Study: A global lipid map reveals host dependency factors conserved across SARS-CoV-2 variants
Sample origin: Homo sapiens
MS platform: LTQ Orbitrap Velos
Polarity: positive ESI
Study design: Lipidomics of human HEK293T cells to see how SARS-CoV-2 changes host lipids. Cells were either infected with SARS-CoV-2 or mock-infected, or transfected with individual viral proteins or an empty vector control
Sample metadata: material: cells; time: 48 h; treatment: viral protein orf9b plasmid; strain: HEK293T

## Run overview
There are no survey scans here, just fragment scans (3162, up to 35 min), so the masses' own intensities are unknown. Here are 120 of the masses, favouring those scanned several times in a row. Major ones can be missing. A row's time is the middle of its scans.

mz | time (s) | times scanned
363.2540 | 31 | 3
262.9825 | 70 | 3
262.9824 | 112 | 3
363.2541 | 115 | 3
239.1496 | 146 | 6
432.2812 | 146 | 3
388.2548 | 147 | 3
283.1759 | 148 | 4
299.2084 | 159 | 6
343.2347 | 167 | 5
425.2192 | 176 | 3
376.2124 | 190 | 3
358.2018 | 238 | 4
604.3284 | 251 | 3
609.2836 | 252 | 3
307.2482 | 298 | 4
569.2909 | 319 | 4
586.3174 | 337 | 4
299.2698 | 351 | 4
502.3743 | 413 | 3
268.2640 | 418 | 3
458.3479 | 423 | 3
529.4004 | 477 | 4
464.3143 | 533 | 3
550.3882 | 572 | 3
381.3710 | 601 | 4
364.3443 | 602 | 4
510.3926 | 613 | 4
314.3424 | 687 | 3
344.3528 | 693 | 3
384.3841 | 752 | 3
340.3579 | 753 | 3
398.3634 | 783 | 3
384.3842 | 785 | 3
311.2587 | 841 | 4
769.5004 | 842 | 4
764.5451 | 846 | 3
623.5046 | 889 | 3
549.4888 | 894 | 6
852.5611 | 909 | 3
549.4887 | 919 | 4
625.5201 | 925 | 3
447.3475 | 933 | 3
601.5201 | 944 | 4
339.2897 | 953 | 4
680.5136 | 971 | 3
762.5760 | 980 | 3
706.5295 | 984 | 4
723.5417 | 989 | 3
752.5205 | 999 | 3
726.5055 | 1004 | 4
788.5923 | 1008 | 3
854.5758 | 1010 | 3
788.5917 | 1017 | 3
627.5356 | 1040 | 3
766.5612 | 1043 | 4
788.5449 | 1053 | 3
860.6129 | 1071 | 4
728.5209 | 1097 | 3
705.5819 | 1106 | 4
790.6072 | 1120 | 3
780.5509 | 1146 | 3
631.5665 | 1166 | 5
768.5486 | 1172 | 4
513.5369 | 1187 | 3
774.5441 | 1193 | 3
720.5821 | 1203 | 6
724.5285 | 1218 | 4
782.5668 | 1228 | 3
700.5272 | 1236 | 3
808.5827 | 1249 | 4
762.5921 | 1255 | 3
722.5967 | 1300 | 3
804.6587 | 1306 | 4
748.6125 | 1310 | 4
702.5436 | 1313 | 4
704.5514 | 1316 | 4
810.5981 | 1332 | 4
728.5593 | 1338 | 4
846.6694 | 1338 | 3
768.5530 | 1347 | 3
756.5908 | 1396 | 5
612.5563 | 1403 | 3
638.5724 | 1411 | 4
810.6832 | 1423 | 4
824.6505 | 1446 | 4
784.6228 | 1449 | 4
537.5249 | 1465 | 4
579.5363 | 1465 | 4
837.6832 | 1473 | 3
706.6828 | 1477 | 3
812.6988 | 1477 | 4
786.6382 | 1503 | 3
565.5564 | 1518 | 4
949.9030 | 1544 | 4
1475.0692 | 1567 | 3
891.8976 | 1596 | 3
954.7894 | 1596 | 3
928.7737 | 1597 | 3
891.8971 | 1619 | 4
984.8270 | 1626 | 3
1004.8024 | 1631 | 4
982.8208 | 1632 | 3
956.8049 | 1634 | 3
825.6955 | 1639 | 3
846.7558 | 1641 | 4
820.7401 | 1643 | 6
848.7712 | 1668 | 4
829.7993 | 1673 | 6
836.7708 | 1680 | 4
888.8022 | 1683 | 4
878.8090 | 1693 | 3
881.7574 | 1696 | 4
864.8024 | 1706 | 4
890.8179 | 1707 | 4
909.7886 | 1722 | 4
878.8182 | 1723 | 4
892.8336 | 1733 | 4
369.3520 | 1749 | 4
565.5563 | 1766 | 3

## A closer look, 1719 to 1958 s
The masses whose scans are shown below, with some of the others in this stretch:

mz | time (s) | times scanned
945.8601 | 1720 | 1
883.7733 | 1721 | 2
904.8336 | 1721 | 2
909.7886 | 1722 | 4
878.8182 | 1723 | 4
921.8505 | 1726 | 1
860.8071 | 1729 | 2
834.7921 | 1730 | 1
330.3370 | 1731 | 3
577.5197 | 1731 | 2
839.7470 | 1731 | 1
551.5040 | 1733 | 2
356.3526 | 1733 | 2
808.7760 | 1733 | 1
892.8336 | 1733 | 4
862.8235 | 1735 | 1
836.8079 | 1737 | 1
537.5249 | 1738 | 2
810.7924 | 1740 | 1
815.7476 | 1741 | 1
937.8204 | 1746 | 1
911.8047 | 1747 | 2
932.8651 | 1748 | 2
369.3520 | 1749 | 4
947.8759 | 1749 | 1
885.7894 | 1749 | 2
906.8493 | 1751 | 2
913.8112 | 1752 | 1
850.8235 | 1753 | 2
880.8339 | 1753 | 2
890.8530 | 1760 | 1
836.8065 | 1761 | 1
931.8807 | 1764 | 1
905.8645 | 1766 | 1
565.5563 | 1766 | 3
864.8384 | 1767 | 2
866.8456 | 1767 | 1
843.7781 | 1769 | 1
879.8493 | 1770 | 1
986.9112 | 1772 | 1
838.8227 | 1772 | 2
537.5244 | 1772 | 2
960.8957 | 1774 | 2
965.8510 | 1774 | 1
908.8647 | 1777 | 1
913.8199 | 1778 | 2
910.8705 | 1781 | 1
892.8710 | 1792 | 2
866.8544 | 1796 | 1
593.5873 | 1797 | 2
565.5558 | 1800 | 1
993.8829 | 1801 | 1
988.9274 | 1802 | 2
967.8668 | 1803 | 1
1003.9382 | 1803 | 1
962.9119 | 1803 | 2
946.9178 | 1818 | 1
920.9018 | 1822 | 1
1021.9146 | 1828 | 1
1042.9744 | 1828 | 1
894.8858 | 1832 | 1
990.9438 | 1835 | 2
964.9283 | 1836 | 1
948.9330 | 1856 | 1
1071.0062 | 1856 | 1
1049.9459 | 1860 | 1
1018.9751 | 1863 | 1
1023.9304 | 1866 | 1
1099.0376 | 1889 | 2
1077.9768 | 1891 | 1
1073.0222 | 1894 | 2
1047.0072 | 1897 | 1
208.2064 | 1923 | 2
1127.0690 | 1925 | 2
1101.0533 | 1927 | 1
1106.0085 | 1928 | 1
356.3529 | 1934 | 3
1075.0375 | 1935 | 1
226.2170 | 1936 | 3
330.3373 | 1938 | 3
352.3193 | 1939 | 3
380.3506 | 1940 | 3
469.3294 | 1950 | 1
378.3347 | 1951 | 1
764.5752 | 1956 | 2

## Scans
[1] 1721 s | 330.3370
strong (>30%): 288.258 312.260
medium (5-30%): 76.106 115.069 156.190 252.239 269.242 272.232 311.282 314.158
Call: Best ion formula, uncertain: C20H44NO2+. Much of the strong signal is not assigned to this ion.

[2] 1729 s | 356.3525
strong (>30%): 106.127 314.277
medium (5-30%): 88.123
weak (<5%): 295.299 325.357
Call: Composition C22H46NO2+; not identified further. Much of the strong signal is not assigned to this ion.

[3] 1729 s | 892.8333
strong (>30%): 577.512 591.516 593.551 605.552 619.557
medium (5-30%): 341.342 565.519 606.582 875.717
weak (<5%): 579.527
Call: C56H110NO6+; most likely C56H106O6 as [M+NH4]+. No structure assigned. (p = 1.00). Likely class: Glycerolipids.
Annotated peaks: 606.582 C39H76NO3+ | 605.552 C39H73O4+ | 593.551 C38H73O4+ | 565.519 C36H69O4+ | 341.342 C22H45O2+

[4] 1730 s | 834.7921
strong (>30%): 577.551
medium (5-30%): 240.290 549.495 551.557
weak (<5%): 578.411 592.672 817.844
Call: Best ion formula, uncertain: C53H104NO5+. A better scan would help confirm this.

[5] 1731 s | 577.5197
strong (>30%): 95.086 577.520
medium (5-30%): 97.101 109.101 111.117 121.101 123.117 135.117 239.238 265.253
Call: Composition C37H69O4+; not identified further. (p = 1.00). Likely class: Glycerolipids.
Annotated peaks: 577.520 C37H69O4+ precursor | 265.253 C18H33O+ | 239.238 C16H31O+ | 135.117 C10H15+ | 123.117 C9H15+ | 121.101 C9H13+ | 111.117 C8H15+ | 109.101 C8H13+ | 97.101 C7H13+ | 95.086 C7H11+

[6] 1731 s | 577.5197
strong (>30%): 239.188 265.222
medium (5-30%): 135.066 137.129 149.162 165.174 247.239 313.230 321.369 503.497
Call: Best ion formula, uncertain: C37H69O4+. Much of the strong signal is not assigned to this ion.

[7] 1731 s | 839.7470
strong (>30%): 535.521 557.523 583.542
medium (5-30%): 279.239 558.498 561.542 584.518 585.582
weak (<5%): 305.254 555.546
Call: Best ion formula, uncertain: C53H100NaO5+. Another ion of the same compound would help confirm this.

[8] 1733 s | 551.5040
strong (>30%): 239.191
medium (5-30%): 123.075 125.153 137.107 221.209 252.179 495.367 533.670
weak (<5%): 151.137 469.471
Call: Best ion formula, uncertain: C35H67O4+. A better scan would help confirm this.

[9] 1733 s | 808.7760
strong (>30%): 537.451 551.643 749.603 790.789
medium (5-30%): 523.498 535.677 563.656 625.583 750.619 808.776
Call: Best ion formula, uncertain: C51H102NO5+. A better scan would help confirm this.

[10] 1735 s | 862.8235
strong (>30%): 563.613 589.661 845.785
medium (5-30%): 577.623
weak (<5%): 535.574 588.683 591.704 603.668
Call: Best ion formula, uncertain: C55H108NO5+. A better scan would help confirm this.

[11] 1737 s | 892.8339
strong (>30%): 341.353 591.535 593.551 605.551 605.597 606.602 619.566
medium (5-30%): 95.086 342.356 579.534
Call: Level 3: TG 53:1 | C56H106O6 | [M+NH4]+.
Annotated peaks: 619.566 C40H75O4+ | 605.551 C39H73O4+ | 593.551 C38H73O4+ | 591.535 C38H71O4+ | 579.534 C37H71O4+ | 95.086 C7H11+

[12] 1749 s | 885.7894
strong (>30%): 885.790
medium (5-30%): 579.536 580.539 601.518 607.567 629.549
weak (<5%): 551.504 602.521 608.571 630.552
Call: C55H106NaO6+; most likely C55H106O6 as [M+Na]+. No structure assigned. (p = 0.99).
Annotated peaks: 885.790 C55H106NaO6+ precursor | 629.549 C39H74NaO4+ | 607.567 C39H75O4+ | 601.518 C37H70NaO4+ | 579.536 C37H71O4+ | 551.504 C35H67O4+

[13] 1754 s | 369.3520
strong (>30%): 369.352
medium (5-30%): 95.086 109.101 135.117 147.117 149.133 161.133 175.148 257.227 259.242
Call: Composition C27H45+; not identified further. (p = 1.00).
Annotated peaks: 369.352 C27H45+ precursor | 259.242 C19H31+ | 257.227 C19H29+ | 175.148 C13H19+ | 161.133 C12H17+ | 149.133 C11H17+ | 147.117 C11H15+ | 135.117 C10H15+ | 109.101 C8H13+ | 95.086 C7H11+

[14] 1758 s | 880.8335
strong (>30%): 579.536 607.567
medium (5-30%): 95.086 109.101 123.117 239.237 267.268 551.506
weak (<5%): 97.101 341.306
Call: Appears at about the same time as scan 12, and together they fit one molecule, C55H106O6, as [M+Na]+ there and [M+NH4]+ here. Level 3: TG 52:0 | C55H106O6 | [M+NH4]+.
Annotated peaks: 607.567 C39H75O4+ | 579.536 C37H71O4+ | 551.506 C35H67O4+ | 341.306 C21H41O3+ | 267.268 C18H35O+ | 239.237 C16H31O+ | 123.117 C9H15+ | 109.101 C8H13+ | 97.101 C7H13+ | 95.086 C7H11+

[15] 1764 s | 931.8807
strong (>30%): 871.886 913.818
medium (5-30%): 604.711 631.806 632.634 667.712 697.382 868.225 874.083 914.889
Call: Best ion formula, uncertain: C59H115N2O5+. Another ion of the same compound would help confirm this.

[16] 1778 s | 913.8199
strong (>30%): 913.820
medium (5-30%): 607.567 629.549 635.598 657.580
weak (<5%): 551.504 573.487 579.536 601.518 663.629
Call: C57H110NaO6+; most likely C57H110O6 as [M+Na]+. No structure assigned. (p = 0.98). Likely class: Glycerolipids.
Annotated peaks: 913.820 C57H110NaO6+ precursor | 657.580 C41H78NaO4+ | 635.598 C41H79O4+ | 629.549 C39H74NaO4+ | 607.567 C39H75O4+ | 601.518 C37H70NaO4+ | 579.536 C37H71O4+ | 573.487 C35H66NaO4+

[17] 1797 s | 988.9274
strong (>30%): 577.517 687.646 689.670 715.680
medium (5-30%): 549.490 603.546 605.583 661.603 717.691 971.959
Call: Composition C63H122NO6+; not identified further. (p = 1.00).
Annotated peaks: 715.680 C44H91O6+ | 661.603 C42H79NO4+• | 549.490 C35H65O4+

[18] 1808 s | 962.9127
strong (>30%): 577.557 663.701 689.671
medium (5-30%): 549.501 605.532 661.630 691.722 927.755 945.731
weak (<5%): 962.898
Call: Composition C61H120NO6+; not identified further. (p = 0.91). Likely class: Glycerolipids.
Annotated peaks: 663.701 C45H91O2+ | 577.557 C38H73O3+

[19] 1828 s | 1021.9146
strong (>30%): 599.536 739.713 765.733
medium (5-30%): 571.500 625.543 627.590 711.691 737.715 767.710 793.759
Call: Composition C65H122NaO6+; not identified further. Another ion of the same compound would help confirm this.

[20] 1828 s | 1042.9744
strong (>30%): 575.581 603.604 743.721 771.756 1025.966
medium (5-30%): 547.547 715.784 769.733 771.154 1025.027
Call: Best ion formula, uncertain: C67H128NO6+.

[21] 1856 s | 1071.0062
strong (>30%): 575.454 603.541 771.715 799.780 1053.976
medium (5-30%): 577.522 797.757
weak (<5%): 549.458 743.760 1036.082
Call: Composition C69H132NO6+; not identified further.

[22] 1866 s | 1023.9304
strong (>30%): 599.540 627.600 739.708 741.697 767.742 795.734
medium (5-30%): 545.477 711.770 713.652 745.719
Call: Best ion formula, uncertain: C65H124NaO6+. Another ion of the same compound would help confirm this.

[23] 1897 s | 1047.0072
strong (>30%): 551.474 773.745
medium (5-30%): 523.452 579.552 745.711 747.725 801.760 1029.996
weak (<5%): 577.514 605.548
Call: Composition C67H132NO6+; not identified further.

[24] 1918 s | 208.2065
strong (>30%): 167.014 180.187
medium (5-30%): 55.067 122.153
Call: Composition C14H26N+; not identified further. (p = 0.92)

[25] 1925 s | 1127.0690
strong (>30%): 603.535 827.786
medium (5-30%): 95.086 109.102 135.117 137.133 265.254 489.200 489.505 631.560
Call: C73H140NO6+; most likely C73H136O6 as [M+NH4]+. No structure assigned. (p = 0.93). Likely class: Glycerolipids.
Annotated peaks: 827.786 C55H103O4+ | 489.505 C34H65O+ | 137.133 C10H17+ | 135.117 C10H15+ | 109.102 C8H13+ | 95.086 C7H11+

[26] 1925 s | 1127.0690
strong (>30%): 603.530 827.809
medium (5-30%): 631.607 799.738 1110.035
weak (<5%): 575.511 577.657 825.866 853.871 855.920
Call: C73H140NO6+; most likely C73H136O6 as [M+NH4]+. No structure assigned. (p = 0.83). Likely class: Glycerolipids.
Annotated peaks: 827.809 C52H107O6+

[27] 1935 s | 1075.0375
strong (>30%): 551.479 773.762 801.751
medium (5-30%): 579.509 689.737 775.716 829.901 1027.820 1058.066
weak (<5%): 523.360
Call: Best ion formula, uncertain: C69H136NO6+.

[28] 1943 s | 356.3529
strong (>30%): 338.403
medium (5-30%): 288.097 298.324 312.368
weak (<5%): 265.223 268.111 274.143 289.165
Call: Best ion formula, uncertain: C22H46NO2+. Much of the strong signal is not assigned to this ion.

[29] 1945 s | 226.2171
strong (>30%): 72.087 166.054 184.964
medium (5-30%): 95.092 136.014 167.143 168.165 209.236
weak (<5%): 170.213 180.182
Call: Best ion formula, uncertain: C14H28NO+. A better scan would help confirm this. Much of the strong signal is not assigned to this ion.

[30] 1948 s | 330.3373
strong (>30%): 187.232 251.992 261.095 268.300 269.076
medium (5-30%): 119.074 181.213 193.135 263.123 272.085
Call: Best ion formula, uncertain: C20H44NO2+. Much of the strong signal is not assigned to this ion.

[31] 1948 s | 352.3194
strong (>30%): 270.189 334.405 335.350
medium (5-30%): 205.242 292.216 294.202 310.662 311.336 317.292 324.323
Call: Best ion formula, uncertain: C20H43NNaO2+. Another ion of the same compound would help confirm this. Much of the strong signal is not assigned to this ion.

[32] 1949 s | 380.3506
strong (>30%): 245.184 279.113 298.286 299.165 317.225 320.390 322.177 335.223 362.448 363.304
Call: Best ion formula, uncertain: C22H47NNaO2+. Another ion of the same compound would help confirm this. Much of the strong signal is not assigned to this ion.

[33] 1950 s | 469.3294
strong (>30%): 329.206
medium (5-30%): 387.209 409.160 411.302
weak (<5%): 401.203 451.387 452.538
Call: Best ion formula, uncertain: C28H46NaO4+. A better scan would help confirm this.

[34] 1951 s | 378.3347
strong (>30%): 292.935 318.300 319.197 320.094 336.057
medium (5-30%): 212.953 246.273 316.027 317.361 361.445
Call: Composition C22H45NNaO2+; not identified further. Another ion of the same compound would help confirm this. Much of the strong signal is not assigned to this ion.

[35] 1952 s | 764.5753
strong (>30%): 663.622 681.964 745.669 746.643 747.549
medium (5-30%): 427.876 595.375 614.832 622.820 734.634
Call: Neutral losses: NH3 to 747.549.

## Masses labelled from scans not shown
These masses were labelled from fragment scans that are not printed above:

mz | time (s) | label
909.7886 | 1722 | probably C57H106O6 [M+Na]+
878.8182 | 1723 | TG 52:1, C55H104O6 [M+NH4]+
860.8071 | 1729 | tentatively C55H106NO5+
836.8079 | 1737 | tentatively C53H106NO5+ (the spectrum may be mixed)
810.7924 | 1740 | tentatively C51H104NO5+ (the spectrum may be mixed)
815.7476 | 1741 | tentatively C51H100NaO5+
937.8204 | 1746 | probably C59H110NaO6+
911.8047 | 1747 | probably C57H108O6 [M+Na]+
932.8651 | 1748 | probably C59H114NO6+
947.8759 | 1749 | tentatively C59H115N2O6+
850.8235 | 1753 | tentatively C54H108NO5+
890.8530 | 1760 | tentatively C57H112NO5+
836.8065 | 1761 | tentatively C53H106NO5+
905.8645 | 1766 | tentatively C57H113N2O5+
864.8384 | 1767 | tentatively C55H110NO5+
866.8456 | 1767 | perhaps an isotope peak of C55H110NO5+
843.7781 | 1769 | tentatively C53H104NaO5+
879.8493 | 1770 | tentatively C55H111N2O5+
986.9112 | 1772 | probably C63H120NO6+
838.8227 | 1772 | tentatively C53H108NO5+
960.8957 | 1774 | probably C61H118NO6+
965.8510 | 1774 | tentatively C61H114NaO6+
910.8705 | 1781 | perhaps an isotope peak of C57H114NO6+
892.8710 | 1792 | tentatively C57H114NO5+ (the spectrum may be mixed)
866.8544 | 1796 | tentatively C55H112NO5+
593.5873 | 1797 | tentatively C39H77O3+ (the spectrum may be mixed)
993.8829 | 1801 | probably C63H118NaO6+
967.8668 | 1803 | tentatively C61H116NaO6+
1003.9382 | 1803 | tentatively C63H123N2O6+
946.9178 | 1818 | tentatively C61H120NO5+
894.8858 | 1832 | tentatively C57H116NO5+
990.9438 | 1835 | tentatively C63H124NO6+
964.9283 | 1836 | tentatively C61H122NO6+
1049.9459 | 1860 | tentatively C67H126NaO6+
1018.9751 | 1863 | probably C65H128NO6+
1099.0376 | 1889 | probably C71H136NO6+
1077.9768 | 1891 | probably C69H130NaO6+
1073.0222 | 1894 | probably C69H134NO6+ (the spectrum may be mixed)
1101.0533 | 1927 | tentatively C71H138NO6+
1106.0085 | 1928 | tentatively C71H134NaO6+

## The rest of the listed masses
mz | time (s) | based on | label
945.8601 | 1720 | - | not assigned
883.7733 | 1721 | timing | probably [M+Na]+ of the molecule that gives 878.8182 (TG 52:1)
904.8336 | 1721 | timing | probably [M+NH4]+ of the molecule that gives 909.7886 (C57H106O6)
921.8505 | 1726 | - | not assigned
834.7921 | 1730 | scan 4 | tentatively C53H104NO5+
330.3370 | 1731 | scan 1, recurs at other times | tentatively C20H44NO2+ (the spectrum may be mixed) (perhaps background, or a peak's tail)
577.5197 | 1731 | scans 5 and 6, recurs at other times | C37H69O4+ (perhaps background, or a peak's tail)
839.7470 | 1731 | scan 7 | tentatively C53H100NaO5+
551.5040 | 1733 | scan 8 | tentatively C35H67O4+
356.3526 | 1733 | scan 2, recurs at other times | probably C22H46NO2+ (the spectrum may be mixed) (perhaps background, or a peak's tail)
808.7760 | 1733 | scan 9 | tentatively C51H102NO5+
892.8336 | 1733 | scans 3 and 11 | TG 53:1, C56H106O6 [M+NH4]+
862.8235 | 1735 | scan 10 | tentatively C55H108NO5+
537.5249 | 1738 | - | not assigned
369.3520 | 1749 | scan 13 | C27H45+
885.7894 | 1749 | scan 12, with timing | probably [M+Na]+ of the molecule that gives 880.8339 (TG 52:0)
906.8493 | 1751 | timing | probably [M+NH4]+ of the molecule that gives 911.8047 (C57H108O6)
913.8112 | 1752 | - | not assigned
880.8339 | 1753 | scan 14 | TG 52:0, C55H106O6 [M+NH4]+
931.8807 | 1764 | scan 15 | tentatively C59H115N2O5+
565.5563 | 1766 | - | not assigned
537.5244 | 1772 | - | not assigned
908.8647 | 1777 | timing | probably [M+NH4]+ of the molecule that gives 913.8199 (C57H110O6)
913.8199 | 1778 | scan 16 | probably C57H110O6 [M+Na]+
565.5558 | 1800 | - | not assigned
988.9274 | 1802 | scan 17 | C63H122NO6+
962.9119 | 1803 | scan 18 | C61H120NO6+
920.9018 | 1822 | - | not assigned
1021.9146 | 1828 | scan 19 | probably C65H122NaO6+
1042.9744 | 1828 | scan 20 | tentatively C67H128NO6+
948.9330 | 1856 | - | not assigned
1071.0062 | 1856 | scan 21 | probably C69H132NO6+
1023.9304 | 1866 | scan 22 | tentatively C65H124NaO6+
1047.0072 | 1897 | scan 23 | probably C67H132NO6+
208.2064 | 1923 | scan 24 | C14H26N+
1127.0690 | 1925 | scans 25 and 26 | probably C73H136O6 [M+NH4]+
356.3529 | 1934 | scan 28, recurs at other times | tentatively C22H46NO2+ (the spectrum may be mixed) (perhaps background, or a peak's tail)
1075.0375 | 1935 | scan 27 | tentatively C69H136NO6+
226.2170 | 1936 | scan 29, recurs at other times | tentatively C14H28NO+ (the spectrum may be mixed) (perhaps background, or a peak's tail)
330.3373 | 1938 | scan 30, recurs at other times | tentatively C20H44NO2+ (the spectrum may be mixed) (perhaps background, or a peak's tail)
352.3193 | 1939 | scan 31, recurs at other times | tentatively C20H43NNaO2+ (the spectrum may be mixed) (perhaps background, or a peak's tail)
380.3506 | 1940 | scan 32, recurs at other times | tentatively C22H47NNaO2+ (the spectrum may be mixed) (perhaps background, or a peak's tail)
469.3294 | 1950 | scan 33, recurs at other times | tentatively C28H46NaO4+ (perhaps background, or a peak's tail)
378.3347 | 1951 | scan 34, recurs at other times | probably C22H45NNaO2+ (the spectrum may be mixed) (perhaps background, or a peak's tail)
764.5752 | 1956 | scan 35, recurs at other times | not assigned (perhaps background, or a peak's tail)

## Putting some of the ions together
- At 1722 s, 2 masses probably come from one molecule, C57H106O6: 909.7886 [M+Na]+ and 904.8336 [M+NH4]+.
- At 1723 s, 2 masses probably come from one molecule, TG 52:1 (C55H104O6): 878.8182 [M+NH4]+ and 883.7733 [M+Na]+.
- At 1747 s, 2 masses probably come from one molecule, C57H108O6: 911.8047 [M+Na]+ and 906.8493 [M+NH4]+.
- At 1753 s, 2 masses probably come from one molecule, TG 52:0 (C55H106O6): 880.8339 [M+NH4]+ and 885.7894 [M+Na]+.
- At 1778 s, 2 masses probably come from one molecule, C57H110O6: 913.8199 [M+Na]+ and 908.8647 [M+NH4]+.